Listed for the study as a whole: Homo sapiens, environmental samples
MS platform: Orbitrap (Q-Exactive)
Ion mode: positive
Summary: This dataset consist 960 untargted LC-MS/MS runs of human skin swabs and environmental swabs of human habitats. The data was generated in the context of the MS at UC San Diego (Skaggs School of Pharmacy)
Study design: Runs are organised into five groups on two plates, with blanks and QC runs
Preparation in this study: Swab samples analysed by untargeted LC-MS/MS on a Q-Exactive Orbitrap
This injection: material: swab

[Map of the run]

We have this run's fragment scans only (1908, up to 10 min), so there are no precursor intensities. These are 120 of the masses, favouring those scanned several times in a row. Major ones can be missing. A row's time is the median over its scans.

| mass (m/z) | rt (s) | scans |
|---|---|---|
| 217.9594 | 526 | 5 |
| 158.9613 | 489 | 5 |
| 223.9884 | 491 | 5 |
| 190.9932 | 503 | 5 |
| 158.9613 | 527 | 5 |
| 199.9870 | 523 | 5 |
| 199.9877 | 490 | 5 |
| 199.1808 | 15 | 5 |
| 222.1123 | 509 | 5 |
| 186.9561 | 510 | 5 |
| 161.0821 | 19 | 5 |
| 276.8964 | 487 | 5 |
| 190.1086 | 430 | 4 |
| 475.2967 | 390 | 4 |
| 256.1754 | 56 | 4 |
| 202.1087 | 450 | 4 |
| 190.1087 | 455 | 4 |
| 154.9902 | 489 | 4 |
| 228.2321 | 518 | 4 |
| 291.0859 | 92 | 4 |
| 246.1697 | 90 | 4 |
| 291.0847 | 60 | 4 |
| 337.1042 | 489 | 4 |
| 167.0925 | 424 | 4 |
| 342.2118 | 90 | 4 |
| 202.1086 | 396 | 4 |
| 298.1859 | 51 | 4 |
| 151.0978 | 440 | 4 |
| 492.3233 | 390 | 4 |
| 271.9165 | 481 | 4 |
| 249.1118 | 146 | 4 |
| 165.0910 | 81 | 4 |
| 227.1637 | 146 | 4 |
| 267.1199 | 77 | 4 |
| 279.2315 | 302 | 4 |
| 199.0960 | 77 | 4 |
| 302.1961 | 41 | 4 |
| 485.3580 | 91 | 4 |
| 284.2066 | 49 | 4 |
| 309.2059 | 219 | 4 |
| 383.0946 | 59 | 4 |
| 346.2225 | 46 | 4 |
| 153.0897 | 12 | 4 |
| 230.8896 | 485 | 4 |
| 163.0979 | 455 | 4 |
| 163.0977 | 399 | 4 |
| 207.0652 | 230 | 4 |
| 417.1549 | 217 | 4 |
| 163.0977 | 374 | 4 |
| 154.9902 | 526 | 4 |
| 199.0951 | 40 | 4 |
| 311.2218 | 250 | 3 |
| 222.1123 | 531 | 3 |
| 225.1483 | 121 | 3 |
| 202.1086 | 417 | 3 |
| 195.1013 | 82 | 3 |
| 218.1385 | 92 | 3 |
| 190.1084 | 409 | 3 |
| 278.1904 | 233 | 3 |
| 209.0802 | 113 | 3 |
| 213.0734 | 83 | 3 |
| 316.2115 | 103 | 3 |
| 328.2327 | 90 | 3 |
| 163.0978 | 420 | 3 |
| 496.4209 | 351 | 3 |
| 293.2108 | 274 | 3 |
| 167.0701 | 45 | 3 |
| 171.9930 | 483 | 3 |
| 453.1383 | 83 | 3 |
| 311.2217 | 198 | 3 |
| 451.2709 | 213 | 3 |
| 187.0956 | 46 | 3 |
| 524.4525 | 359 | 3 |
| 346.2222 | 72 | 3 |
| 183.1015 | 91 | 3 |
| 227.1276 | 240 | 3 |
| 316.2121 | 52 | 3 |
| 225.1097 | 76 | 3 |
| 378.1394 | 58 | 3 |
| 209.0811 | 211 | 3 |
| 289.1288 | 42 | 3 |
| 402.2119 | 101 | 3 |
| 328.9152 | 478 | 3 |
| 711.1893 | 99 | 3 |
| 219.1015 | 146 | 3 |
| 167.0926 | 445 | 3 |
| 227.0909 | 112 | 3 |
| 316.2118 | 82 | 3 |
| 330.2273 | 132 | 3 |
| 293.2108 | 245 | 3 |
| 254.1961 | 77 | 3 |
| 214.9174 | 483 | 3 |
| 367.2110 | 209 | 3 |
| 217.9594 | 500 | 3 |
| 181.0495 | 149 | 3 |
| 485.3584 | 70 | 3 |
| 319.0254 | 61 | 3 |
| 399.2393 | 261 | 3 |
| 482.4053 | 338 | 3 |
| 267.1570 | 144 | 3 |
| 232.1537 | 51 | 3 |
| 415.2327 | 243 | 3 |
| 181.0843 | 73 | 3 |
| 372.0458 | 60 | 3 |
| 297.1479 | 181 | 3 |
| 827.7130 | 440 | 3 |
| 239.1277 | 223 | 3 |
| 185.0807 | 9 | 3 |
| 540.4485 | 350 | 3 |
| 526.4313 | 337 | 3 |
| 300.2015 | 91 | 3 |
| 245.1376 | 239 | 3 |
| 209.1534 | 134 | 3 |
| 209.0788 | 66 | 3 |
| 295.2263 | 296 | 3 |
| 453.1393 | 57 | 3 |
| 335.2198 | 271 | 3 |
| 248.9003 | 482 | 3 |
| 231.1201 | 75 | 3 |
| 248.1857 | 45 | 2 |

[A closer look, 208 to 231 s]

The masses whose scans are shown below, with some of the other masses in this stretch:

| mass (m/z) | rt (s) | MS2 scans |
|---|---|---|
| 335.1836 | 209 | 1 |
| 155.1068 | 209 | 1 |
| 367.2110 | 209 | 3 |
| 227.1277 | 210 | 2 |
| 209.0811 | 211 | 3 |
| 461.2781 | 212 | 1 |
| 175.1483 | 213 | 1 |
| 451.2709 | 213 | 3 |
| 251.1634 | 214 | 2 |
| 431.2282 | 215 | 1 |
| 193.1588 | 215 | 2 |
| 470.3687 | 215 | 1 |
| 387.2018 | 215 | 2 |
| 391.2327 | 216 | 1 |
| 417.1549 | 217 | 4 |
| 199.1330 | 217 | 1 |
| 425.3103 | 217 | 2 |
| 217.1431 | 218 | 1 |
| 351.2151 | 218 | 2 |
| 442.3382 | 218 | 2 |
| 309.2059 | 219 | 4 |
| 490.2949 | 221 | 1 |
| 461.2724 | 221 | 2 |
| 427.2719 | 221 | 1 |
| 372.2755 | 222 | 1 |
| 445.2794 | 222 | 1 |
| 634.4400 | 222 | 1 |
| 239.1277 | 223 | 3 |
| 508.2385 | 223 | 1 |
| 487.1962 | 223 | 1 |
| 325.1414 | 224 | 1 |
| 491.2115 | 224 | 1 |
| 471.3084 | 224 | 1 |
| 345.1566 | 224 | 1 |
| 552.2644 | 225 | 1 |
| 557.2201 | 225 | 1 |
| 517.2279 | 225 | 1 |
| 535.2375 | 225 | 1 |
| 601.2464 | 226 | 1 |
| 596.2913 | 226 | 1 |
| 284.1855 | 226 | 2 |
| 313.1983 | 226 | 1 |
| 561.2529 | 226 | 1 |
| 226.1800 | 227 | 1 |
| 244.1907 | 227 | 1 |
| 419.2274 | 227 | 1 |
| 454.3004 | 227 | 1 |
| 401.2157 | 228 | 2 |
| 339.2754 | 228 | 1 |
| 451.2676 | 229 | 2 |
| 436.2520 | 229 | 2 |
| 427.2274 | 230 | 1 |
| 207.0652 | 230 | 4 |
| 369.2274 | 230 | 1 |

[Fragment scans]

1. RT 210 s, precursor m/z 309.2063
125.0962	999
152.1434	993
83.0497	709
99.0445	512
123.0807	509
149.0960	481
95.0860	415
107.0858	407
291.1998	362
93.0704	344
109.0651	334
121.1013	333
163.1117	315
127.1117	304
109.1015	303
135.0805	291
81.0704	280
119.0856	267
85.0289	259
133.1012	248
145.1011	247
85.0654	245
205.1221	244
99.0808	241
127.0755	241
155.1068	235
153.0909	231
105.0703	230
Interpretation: The ion is C18H29O4+. (p = 1.00).
Peaks: 81.0704 C6H9+; 83.0497 C5H7O+; 85.0289 C4H5O2+; 85.0654 C5H9O+; 93.0704 C7H9+; 95.0860 C7H11+; 99.0445 C5H7O2+; 99.0808 C6H11O+; 105.0703 C8H9+; 107.0858 C8H11+; 109.0651 C7H9O+; 109.1015 C8H13+; 119.0856 C9H11+; 121.1013 C9H13+; 123.0807 C8H11O+; 127.0755 C7H11O2+; 127.1117 C8H15O+; 135.0805 C9H11O+; 145.1011 C11H13+; 149.0960 C10H13O+; 153.0909 C9H13O2+; 155.1068 C9H15O2+; 163.1117 C11H15O+; 205.1221 C13H17O2+

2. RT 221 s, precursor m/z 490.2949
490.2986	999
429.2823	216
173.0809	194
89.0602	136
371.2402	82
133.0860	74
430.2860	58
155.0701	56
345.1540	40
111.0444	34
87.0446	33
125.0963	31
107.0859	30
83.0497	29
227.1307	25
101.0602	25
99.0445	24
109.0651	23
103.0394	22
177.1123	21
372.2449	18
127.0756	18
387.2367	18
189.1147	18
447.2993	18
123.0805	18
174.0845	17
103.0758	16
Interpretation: Low-mass fragments fit 127.0756 C7H11O2+, 123.0805 C8H11O+, 111.0444 C6H7O2+, 109.0651 C7H9O+, 107.0859 C8H11+, 103.0758 C5H11O2+, 103.0394 C4H7O3+, 101.0602 C5H9O2+, 99.0445 C5H7O2+, 89.0602 C4H9O2+, 87.0446 C4H7O2+, 83.0497 C5H7O+. Ranked ion formulas (unconfirmed): C23H44N3O6S+, score 0.18.

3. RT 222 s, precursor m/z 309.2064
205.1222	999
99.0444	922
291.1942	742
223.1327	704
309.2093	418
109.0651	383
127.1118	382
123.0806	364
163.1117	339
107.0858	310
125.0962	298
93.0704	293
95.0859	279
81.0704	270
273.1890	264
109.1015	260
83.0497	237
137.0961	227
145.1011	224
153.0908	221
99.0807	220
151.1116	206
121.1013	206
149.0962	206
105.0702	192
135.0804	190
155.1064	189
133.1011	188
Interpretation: The ion is C18H29O4+. (p = 0.99).
Peaks: 81.0704 C6H9+; 83.0497 C5H7O+; 93.0704 C7H9+; 95.0859 C7H11+; 99.0444 C5H7O2+; 99.0807 C6H11O+; 105.0702 C8H9+; 107.0858 C8H11+; 109.0651 C7H9O+; 109.1015 C8H13+; 121.1013 C9H13+; 123.0806 C8H11O+; 127.1118 C8H15O+; 135.0804 C9H11O+; 137.0961 C9H13O+; 145.1011 C11H13+; 149.0962 C10H13O+; 151.1116 C10H15O+; 153.0908 C9H13O2+; 155.1064 C9H15O2+; 163.1117 C11H15O+; 205.1222 C13H17O2+; 223.1327 C13H19O3+ loss of C5H10O; 309.2093 C18H29O4+ precursor

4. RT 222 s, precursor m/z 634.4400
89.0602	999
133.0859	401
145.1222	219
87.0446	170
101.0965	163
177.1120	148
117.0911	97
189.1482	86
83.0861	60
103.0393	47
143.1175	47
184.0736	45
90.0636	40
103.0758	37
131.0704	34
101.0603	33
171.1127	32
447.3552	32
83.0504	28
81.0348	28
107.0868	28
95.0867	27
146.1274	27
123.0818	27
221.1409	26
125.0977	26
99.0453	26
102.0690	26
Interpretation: Ion formula probably C29H64NO13+. A better scan would help confirm this. (p = 0.64).
Peaks: 83.0861 C6H11+; 87.0446 C4H7O2+; 89.0602 C4H9O2+; 101.0965 C6H13O+; 103.0393 C4H7O3+; 117.0911 C6H13O2+; 145.1222 C8H17O2+; 177.1120 C8H17O4+; 189.1482 C10H21O3+

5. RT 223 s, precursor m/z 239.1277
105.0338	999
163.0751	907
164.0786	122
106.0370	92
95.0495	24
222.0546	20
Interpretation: C13H19O4+; most likely C13H18O4 as [M+H]+. No structure assigned. (p = 0.97).
Peaks: 105.0338 C7H5O+; 163.0751 C10H11O2+ loss of C3H8O2

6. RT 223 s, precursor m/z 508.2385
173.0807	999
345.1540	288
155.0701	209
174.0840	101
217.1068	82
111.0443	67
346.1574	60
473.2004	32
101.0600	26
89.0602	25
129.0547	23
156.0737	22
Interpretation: C22H38NO12+; most likely C22H34O12 as [M+NH4]+. No structure assigned. (p = 0.89). Likely class: Carboxylic acids and derivatives.
Candidates for C22H34O12 [M+NH4]+, with the chance of each: 0.19 O=C(O)CCCCC(=O)OCCOC(=O)CCCCC(=O)OCCOC(=O)CCCCC(=O)O (in silico); 0.03 bis[2-[2-(4-oxobutanoyloxy)ethoxy]ethyl] hexanedioate, O=CCCC(=O)OCCOCCOC(=O)CCCCC(=O)OCCOCCOC(=O)CCC=O; 0.78 none of these
Peaks: 111.0443 C6H7O2+; 155.0701 C8H11O3+; 173.0807 C8H13O4+; 217.1068 C10H17O5+; 345.1540 C16H25O8+

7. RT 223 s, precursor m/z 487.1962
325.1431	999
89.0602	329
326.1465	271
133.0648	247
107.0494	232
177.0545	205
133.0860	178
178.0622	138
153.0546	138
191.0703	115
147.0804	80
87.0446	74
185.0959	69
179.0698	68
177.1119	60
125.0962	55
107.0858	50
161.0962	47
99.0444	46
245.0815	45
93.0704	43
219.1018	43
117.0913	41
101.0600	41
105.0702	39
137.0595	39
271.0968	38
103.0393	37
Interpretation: Ion formula probably C26H31O9+. A better scan would help confirm this. (p = 0.73).
Peaks: 87.0446 C4H7O2+; 89.0602 C4H9O2+; 93.0704 C7H9+; 99.0444 C5H7O2+; 101.0600 C5H9O2+; 107.0494 C7H7O+; 107.0858 C8H11+; 117.0913 C6H13O2+; 133.0648 C9H9O+; 147.0804 C10H11O+; 153.0546 C8H9O3+; 161.0962 C11H13O+; 177.0545 C10H9O3+; 177.1119 C8H17O4+; 178.0622 C10H10O3+•; 179.0698 C10H11O3+; 185.0959 C13H13O+; 191.0703 C11H11O3+; 219.1018 C13H15O3+; 245.0815 C14H13O4+; 325.1431 C20H21O4+

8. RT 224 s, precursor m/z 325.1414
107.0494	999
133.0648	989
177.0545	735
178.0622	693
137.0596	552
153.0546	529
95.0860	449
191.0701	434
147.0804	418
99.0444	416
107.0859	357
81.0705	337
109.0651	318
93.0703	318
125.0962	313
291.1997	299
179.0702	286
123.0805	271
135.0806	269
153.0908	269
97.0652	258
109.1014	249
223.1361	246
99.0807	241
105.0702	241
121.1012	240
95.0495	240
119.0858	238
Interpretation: Ranked ion formulas (unconfirmed): C13H26O7P+, score 0.69. The first would be C13H25O7P as [M+H]+. Assuming C13H26O7P+: fragment formulas: 191.0701 C11H11O3+, 179.0702 C10H11O3+, 177.0545 C10H9O3+, 153.0908 C9H13O2+, 153.0546 C8H9O3+, 147.0804 C10H11O+, 137.0596 C8H9O2+, 135.0806 C9H11O+, 133.0648 C9H9O+, 123.0805 C8H11O+, 121.1012 C9H13+, 119.0858 C9H11+, 109.1014 C8H13+, 109.0651 C7H9O+, 107.0859 C8H11+, 107.0494 C7H7O+, 105.0702 C8H9+, 99.0807 C6H11O+, 99.0444 C5H7O2+, 97.0652 C6H9O+, 95.0860 C7H11+, 95.0495 C6H7O+, 93.0703 C7H9+, 81.0705 C6H9+. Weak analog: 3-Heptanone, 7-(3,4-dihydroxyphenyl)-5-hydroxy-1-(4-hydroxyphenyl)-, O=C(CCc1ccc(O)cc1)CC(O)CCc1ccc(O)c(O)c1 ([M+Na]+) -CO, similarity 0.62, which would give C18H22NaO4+.

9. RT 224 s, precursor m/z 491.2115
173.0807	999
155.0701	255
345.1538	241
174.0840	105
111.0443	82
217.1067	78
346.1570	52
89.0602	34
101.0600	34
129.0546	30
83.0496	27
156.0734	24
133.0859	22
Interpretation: Comes out with scan 6, and the two masses fit one molecule, C22H34O12, as [M+NH4]+ there and [M+H]+ here. That would make the ion C22H35O12+.
Candidates for C22H34O12 [M+H]+, with the chance of each: 0.19 O=C(O)CCCCC(=O)OCCOC(=O)CCCCC(=O)OCCOC(=O)CCCCC(=O)O (in silico); 0.81 none of these
Peaks: 111.0443 C6H7O2+; 155.0701 C8H11O3+; 173.0807 C8H13O4+; 217.1067 C10H17O5+; 345.1538 C16H25O8+

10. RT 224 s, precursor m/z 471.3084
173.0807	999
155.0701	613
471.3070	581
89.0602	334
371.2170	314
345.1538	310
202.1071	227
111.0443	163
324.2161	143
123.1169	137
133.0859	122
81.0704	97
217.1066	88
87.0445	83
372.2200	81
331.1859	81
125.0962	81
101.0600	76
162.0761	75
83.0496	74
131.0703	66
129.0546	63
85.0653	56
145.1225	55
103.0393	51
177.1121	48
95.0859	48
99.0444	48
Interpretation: Ion formula probably C24H43N2O7+. A better scan would help confirm this. (p = 0.65).
Peaks: 81.0704 C6H9+; 83.0496 C5H7O+; 85.0653 C5H9O+; 87.0445 C4H7O2+; 95.0859 C7H11+; 99.0444 C5H7O2+; 101.0600 C5H9O2+; 103.0393 C4H7O3+; 111.0443 C6H7O2+; 123.1169 C9H15+; 129.0546 C6H9O3+; 131.0703 C6H11O3+; 145.1225 C8H17O2+; 155.0701 C8H11O3+; 162.0761 C6H12NO4+; 173.0807 C8H13O4+; 202.1071 C9H16NO4+; 217.1066 C10H17O5+; 324.2161 C18H30NO4+; 331.1859 C15H27N2O6+; 371.2170 C18H31N2O6+; 471.3070 C24H43N2O7+ precursor

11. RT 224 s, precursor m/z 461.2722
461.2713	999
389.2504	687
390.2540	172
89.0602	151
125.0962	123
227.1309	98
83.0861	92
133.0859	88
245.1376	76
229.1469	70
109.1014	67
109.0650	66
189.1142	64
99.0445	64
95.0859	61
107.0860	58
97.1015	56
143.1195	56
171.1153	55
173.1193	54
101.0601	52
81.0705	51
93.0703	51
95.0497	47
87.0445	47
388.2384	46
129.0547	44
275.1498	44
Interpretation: Ion formula probably C21H42NaO9+. A better scan would help confirm this. (p = 0.77).
Candidates for C21H42O9 [M+Na]+, with the chance of each: 0.17 CC(O)COC(C)COC(C)COC(C)COC(C)COC(C)COCCC(=O)O; 0.08 CC(O)COC(C)COC(C)COC(C)COC(C)COC(C)COC(C)C(=O)O (in silico); 0.75 none of these
Peaks: 81.0705 C6H9+; 83.0861 C6H11+; 87.0445 C4H7O2+; 89.0602 C4H9O2+; 93.0703 C7H9+; 95.0497 C6H7O+; 95.0859 C7H11+; 97.1015 C7H13+; 99.0445 C5H7O2+; 101.0601 C5H9O2+; 107.0860 C8H11+; 109.0650 C7H9O+; 109.1014 C8H13+; 129.0547 C6H9O3+; 245.1376 C12H21O5+; 275.1498 C13H23O6+; 389.2504 C18H38NaO7+ loss of C3H4O2; 461.2713 C21H42NaO9+ precursor

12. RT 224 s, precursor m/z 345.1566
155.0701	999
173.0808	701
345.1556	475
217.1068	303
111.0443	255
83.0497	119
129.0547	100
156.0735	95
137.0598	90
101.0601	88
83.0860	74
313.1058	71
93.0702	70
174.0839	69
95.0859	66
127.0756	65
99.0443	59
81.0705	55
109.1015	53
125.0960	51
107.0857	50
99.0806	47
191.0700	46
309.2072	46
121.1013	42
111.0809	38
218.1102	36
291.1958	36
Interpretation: Ion formula probably C16H25O8+. (p = 0.73).
Peaks: 81.0705 C6H9+; 83.0497 C5H7O+; 83.0860 C6H11+; 93.0702 C7H9+; 95.0859 C7H11+; 99.0443 C5H7O2+; 99.0806 C6H11O+; 101.0601 C5H9O2+; 107.0857 C8H11+; 109.1015 C8H13+; 111.0443 C6H7O2+; 121.1013 C9H13+; 127.0756 C7H11O2+; 129.0547 C6H9O3+; 137.0598 C8H9O2+; 155.0701 C8H11O3+; 173.0808 C8H13O4+; 217.1068 C10H17O5+; 345.1556 C16H25O8+ precursor

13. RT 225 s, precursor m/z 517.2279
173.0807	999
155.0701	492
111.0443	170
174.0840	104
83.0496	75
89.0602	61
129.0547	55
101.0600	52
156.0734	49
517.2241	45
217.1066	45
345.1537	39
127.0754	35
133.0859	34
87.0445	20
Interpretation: C24H37O12+; most likely C24H36O12 as [M+H]+. No structure assigned. (p = 0.81).
Candidates for C24H36O12 [M+H]+, with the chance of each: 0.20 O=C1CCCCC(=O)OCCOC(=O)CCCCC(=O)OCCOC(=O)CCCCC(=O)OCCO1 (in silico); 0.80 none of these
Peaks: 83.0496 C5H7O+; 89.0602 C4H9O2+; 101.0600 C5H9O2+; 111.0443 C6H7O2+; 129.0547 C6H9O3+; 155.0701 C8H11O3+; 173.0807 C8H13O4+; 217.1066 C10H17O5+; 517.2241 C24H37O12+ precursor

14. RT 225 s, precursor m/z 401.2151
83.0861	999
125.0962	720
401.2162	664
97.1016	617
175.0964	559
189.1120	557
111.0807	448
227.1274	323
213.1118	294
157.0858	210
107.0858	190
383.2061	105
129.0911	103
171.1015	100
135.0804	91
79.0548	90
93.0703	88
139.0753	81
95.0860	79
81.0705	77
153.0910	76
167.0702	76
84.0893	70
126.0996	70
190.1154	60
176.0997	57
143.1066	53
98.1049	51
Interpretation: Ion formula probably C20H33O8+. (p = 0.70).
Peaks: 79.0548 C6H7+; 81.0705 C6H9+; 83.0861 C6H11+; 93.0703 C7H9+; 95.0860 C7H11+; 97.1016 C7H13+; 107.0858 C8H11+; 111.0807 C7H11O+; 129.0911 C7H13O2+; 135.0804 C9H11O+; 139.0753 C8H11O2+; 143.1066 C8H15O2+; 153.0910 C9H13O2+; 157.0858 C8H13O3+; 167.0702 C9H11O3+; 171.1015 C9H15O3+; 175.0964 C8H15O4+; 189.1120 C9H17O4+; 213.1118 C11H17O4+; 227.1274 C12H19O4+; 383.2061 C20H31O7+ loss of H2O; 401.2162 C20H33O8+ precursor

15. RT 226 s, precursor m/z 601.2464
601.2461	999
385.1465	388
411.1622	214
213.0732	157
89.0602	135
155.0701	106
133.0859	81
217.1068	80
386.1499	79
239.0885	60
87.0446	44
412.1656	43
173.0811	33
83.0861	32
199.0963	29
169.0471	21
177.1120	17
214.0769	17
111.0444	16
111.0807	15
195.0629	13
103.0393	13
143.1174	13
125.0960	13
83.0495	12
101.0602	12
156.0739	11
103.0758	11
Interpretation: C26H42NaO14+; most likely C26H42O14 as [M+Na]+. No structure assigned. (p = 0.84).
Peaks: 83.0861 C6H11+; 87.0446 C4H7O2+; 89.0602 C4H9O2+; 111.0444 C6H7O2+; 155.0701 C8H11O3+; 169.0471 C6H10NaO4+; 173.0811 C8H13O4+; 177.1120 C8H17O4+; 199.0963 C10H15O4+; 213.0732 C8H14NaO5+; 217.1068 C10H17O5+; 239.0885 C10H16NaO5+; 385.1465 C16H26NaO9+; 411.1622 C18H28NaO9+; 601.2461 C26H42NaO14+ precursor

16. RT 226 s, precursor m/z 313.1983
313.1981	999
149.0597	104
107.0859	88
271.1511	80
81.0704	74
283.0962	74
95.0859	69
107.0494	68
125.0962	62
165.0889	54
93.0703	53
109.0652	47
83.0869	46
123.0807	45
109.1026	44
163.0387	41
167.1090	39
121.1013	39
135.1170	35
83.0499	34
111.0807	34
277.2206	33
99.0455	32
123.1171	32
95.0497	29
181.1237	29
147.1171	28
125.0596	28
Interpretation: Ion formula probably C15H30NaO5+. This ion alone may not settle the call. (p = 0.76).
Peaks: 81.0704 C6H9+; 83.0499 C5H7O+; 93.0703 C7H9+; 95.0497 C6H7O+; 95.0859 C7H11+; 107.0494 C7H7O+; 107.0859 C8H11+; 109.0652 C7H9O+; 111.0807 C7H11O+; 121.1013 C9H13+; 123.0807 C8H11O+; 123.1171 C9H15+; 125.0596 C7H9O2+; 135.1170 C10H15+; 147.1171 C11H15+; 165.0889 C8H14NaO2+; 271.1511 C12H24NaO5+ loss of C3H6; 313.1981 C15H30NaO5+ precursor

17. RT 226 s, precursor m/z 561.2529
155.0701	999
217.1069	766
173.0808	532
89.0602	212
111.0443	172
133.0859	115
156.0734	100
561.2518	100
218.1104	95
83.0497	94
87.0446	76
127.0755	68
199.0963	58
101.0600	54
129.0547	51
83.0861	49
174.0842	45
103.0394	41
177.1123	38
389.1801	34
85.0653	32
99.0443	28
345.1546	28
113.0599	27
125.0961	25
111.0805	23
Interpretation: Elutes with scan 15, and together they fit one molecule, C26H42O14, as [M+Na]+ there and [M+H-H2O]+ here. The ion is then C26H41O13+.
Peaks: 83.0497 C5H7O+; 83.0861 C6H11+; 87.0446 C4H7O2+; 89.0602 C4H9O2+; 101.0600 C5H9O2+; 103.0394 C4H7O3+; 111.0443 C6H7O2+; 127.0755 C7H11O2+; 129.0547 C6H9O3+; 155.0701 C8H11O3+; 173.0808 C8H13O4+; 199.0963 C10H15O4+; 217.1069 C10H17O5+; 561.2518 C26H41O13+ precursor

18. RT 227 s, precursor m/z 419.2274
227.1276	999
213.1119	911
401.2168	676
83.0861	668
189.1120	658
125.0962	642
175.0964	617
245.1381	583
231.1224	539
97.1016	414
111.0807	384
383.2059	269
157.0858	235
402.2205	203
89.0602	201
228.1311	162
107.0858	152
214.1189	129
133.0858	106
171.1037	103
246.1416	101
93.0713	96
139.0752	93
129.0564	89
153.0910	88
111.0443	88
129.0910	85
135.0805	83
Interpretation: Ion formula probably C20H35O9+.
Peaks: 83.0861 C6H11+; 89.0602 C4H9O2+; 97.1016 C7H13+; 107.0858 C8H11+; 111.0443 C6H7O2+; 111.0807 C7H11O+; 129.0910 C7H13O2+; 135.0805 C9H11O+; 139.0752 C8H11O2+; 153.0910 C9H13O2+; 157.0858 C8H13O3+; 175.0964 C8H15O4+; 189.1120 C9H17O4+; 213.1119 C11H17O4+; 227.1276 C12H19O4+; 231.1224 C11H19O5+; 245.1381 C12H21O5+; 383.2059 C20H31O7+ loss of 2 H2O; 401.2168 C20H33O8+ loss of H2O

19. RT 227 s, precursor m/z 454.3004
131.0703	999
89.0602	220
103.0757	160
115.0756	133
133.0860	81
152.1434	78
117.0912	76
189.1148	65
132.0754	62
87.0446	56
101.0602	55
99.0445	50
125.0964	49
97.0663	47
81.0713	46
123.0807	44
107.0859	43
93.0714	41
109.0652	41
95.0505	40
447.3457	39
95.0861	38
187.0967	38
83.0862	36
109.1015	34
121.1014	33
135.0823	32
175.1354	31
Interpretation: Ion formula probably C21H44NO9+. (p = 0.54).
Candidates for C21H40O9 [M+NH4]+, with the chance of each: 0.40 C=CCOCCOCCOCCOCCOCCOCCOCCOCCOC=C; 0.60 none of these
Peaks: 87.0446 C4H7O2+; 89.0602 C4H9O2+; 99.0445 C5H7O2+; 101.0602 C5H9O2+; 103.0757 C5H11O2+; 107.0859 C8H11+; 109.0652 C7H9O+; 115.0756 C6H11O2+; 117.0912 C6H13O2+; 123.0807 C8H11O+; 131.0703 C6H11O3+; 152.1434 C10H18N+

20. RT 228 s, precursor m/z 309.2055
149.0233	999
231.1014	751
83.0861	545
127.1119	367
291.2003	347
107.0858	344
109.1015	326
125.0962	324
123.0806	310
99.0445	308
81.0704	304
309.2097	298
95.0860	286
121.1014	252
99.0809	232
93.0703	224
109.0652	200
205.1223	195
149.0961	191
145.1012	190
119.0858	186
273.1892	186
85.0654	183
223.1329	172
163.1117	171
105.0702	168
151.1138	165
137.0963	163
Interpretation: The ion is C18H29O4+. (p = 0.99).
Peaks: 81.0704 C6H9+; 83.0861 C6H11+; 85.0654 C5H9O+; 93.0703 C7H9+; 95.0860 C7H11+; 99.0445 C5H7O2+; 99.0809 C6H11O+; 105.0702 C8H9+; 107.0858 C8H11+; 109.0652 C7H9O+; 109.1015 C8H13+; 119.0858 C9H11+; 121.1014 C9H13+; 123.0806 C8H11O+; 127.1119 C8H15O+; 137.0963 C9H13O+; 145.1012 C11H13+; 149.0233 C8H5O3+; 149.0961 C10H13O+; 163.1117 C11H15O+; 205.1223 C13H17O2+; 223.1329 C13H19O3+ loss of C5H10O; 309.2097 C18H29O4+ precursor

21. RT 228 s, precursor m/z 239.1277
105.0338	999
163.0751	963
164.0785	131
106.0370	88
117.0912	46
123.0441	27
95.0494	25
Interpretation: C13H19O4+; most likely C13H18O4 as [M+H]+. No structure assigned. (p = 0.97).
Peaks: 105.0338 C7H5O+; 117.0912 C6H13O2+; 163.0751 C10H11O2+ loss of C3H8O2

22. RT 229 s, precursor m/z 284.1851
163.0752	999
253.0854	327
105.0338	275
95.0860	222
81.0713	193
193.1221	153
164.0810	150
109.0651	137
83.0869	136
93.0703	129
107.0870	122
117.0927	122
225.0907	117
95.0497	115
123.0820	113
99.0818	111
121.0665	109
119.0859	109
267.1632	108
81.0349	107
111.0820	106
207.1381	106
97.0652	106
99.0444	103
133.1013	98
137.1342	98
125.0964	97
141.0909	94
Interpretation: C15H26NO4+; most likely C15H22O4 as [M+NH4]+. No structure assigned. Much of the strong signal is not assigned to this ion.

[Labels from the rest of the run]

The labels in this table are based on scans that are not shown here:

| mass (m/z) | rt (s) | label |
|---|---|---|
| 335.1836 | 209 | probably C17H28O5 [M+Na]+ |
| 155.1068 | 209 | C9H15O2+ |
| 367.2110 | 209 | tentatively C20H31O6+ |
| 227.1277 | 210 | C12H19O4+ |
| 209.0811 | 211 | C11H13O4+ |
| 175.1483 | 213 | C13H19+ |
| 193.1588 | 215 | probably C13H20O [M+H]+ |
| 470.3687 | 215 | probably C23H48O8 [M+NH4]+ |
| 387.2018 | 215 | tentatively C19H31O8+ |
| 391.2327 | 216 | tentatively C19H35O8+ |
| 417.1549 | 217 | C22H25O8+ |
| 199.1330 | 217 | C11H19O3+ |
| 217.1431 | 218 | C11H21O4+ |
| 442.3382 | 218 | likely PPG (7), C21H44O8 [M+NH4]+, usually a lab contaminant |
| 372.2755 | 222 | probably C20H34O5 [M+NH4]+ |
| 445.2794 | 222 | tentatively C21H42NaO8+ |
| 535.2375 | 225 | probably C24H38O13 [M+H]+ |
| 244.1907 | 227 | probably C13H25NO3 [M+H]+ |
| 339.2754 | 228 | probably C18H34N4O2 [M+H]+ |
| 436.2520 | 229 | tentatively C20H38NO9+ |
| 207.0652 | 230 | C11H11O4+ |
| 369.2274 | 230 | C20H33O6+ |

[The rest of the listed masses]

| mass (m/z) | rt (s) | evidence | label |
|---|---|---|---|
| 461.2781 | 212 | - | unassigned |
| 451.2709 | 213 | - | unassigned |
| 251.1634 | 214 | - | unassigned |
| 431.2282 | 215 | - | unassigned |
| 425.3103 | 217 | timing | probably [M+H]+ of the molecule that gives 442.3382 (likely PPG (7)), usually a lab contaminant |
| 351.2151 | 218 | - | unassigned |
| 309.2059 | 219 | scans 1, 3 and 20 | C18H29O4+ |
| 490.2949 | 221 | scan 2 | unassigned |
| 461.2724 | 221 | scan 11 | tentatively C21H42NaO9+ |
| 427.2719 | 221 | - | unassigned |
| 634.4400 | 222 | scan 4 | tentatively C29H64NO13+ |
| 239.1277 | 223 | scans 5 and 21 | probably C13H18O4 [M+H]+ |
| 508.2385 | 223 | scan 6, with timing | probably [M+NH4]+ of the molecule that gives 491.2115 (C22H34O12) |
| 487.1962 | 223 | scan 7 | tentatively C26H31O9+ |
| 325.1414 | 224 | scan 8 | unassigned |
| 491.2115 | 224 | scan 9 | probably C22H34O12 [M+H]+ |
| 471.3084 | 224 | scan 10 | tentatively C24H43N2O7+ |
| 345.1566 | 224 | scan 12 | tentatively C16H25O8+ |
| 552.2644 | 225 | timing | probably [M+NH4]+ of the molecule that gives 535.2375 (C24H38O13) |
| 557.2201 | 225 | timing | probably [M+Na]+ of the molecule that gives 535.2375 (C24H38O13) |
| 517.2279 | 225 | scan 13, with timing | probably [M+H-H2O]+ of the molecule that gives 535.2375 (C24H38O13) |
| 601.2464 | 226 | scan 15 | probably C26H42O14 [M+Na]+ |
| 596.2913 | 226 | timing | probably [M+NH4]+ of the molecule that gives 601.2464 (C26H42O14) |
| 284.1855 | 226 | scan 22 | probably C15H22O4 [M+NH4]+ (the spectrum may be mixed) |
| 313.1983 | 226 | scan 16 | tentatively C15H30NaO5+ |
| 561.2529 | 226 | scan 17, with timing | probably [M+H-H2O]+ of the molecule that gives 601.2464 (C26H42O14) |
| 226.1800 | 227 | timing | probably [M+H-H2O]+ of the molecule that gives 244.1907 (C13H25NO3) |
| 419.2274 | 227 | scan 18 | tentatively C20H35O9+ |
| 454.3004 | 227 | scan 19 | tentatively C21H44NO9+ |
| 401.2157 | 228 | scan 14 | tentatively C20H33O8+ |
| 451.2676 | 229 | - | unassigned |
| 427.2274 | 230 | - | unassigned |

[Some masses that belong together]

- At 218 s, 2 masses probably come from one molecule, likely PPG (7) (C21H44O8), usually a lab contaminant: 442.3382 [M+NH4]+ and 425.3103 [M+H]+.
- At 224 s, 2 masses probably come from one molecule, C22H34O12: 491.2115 [M+H]+ and 508.2385 [M+NH4]+.
- At 225 s, 4 masses probably come from one molecule, C24H38O13: 535.2375 [M+H]+, 557.2201 [M+Na]+, 552.2644 [M+NH4]+ and 517.2279 [M+H-H2O]+.
- At 226 s, 3 masses probably come from one molecule, C26H42O14: 601.2464 [M+Na]+, 596.2913 [M+NH4]+ and 561.2529 [M+H-H2O]+.
- At 227 s, 2 masses probably come from one molecule, C13H25NO3: 244.1907 [M+H]+ and 226.1800 [M+H-H2O]+.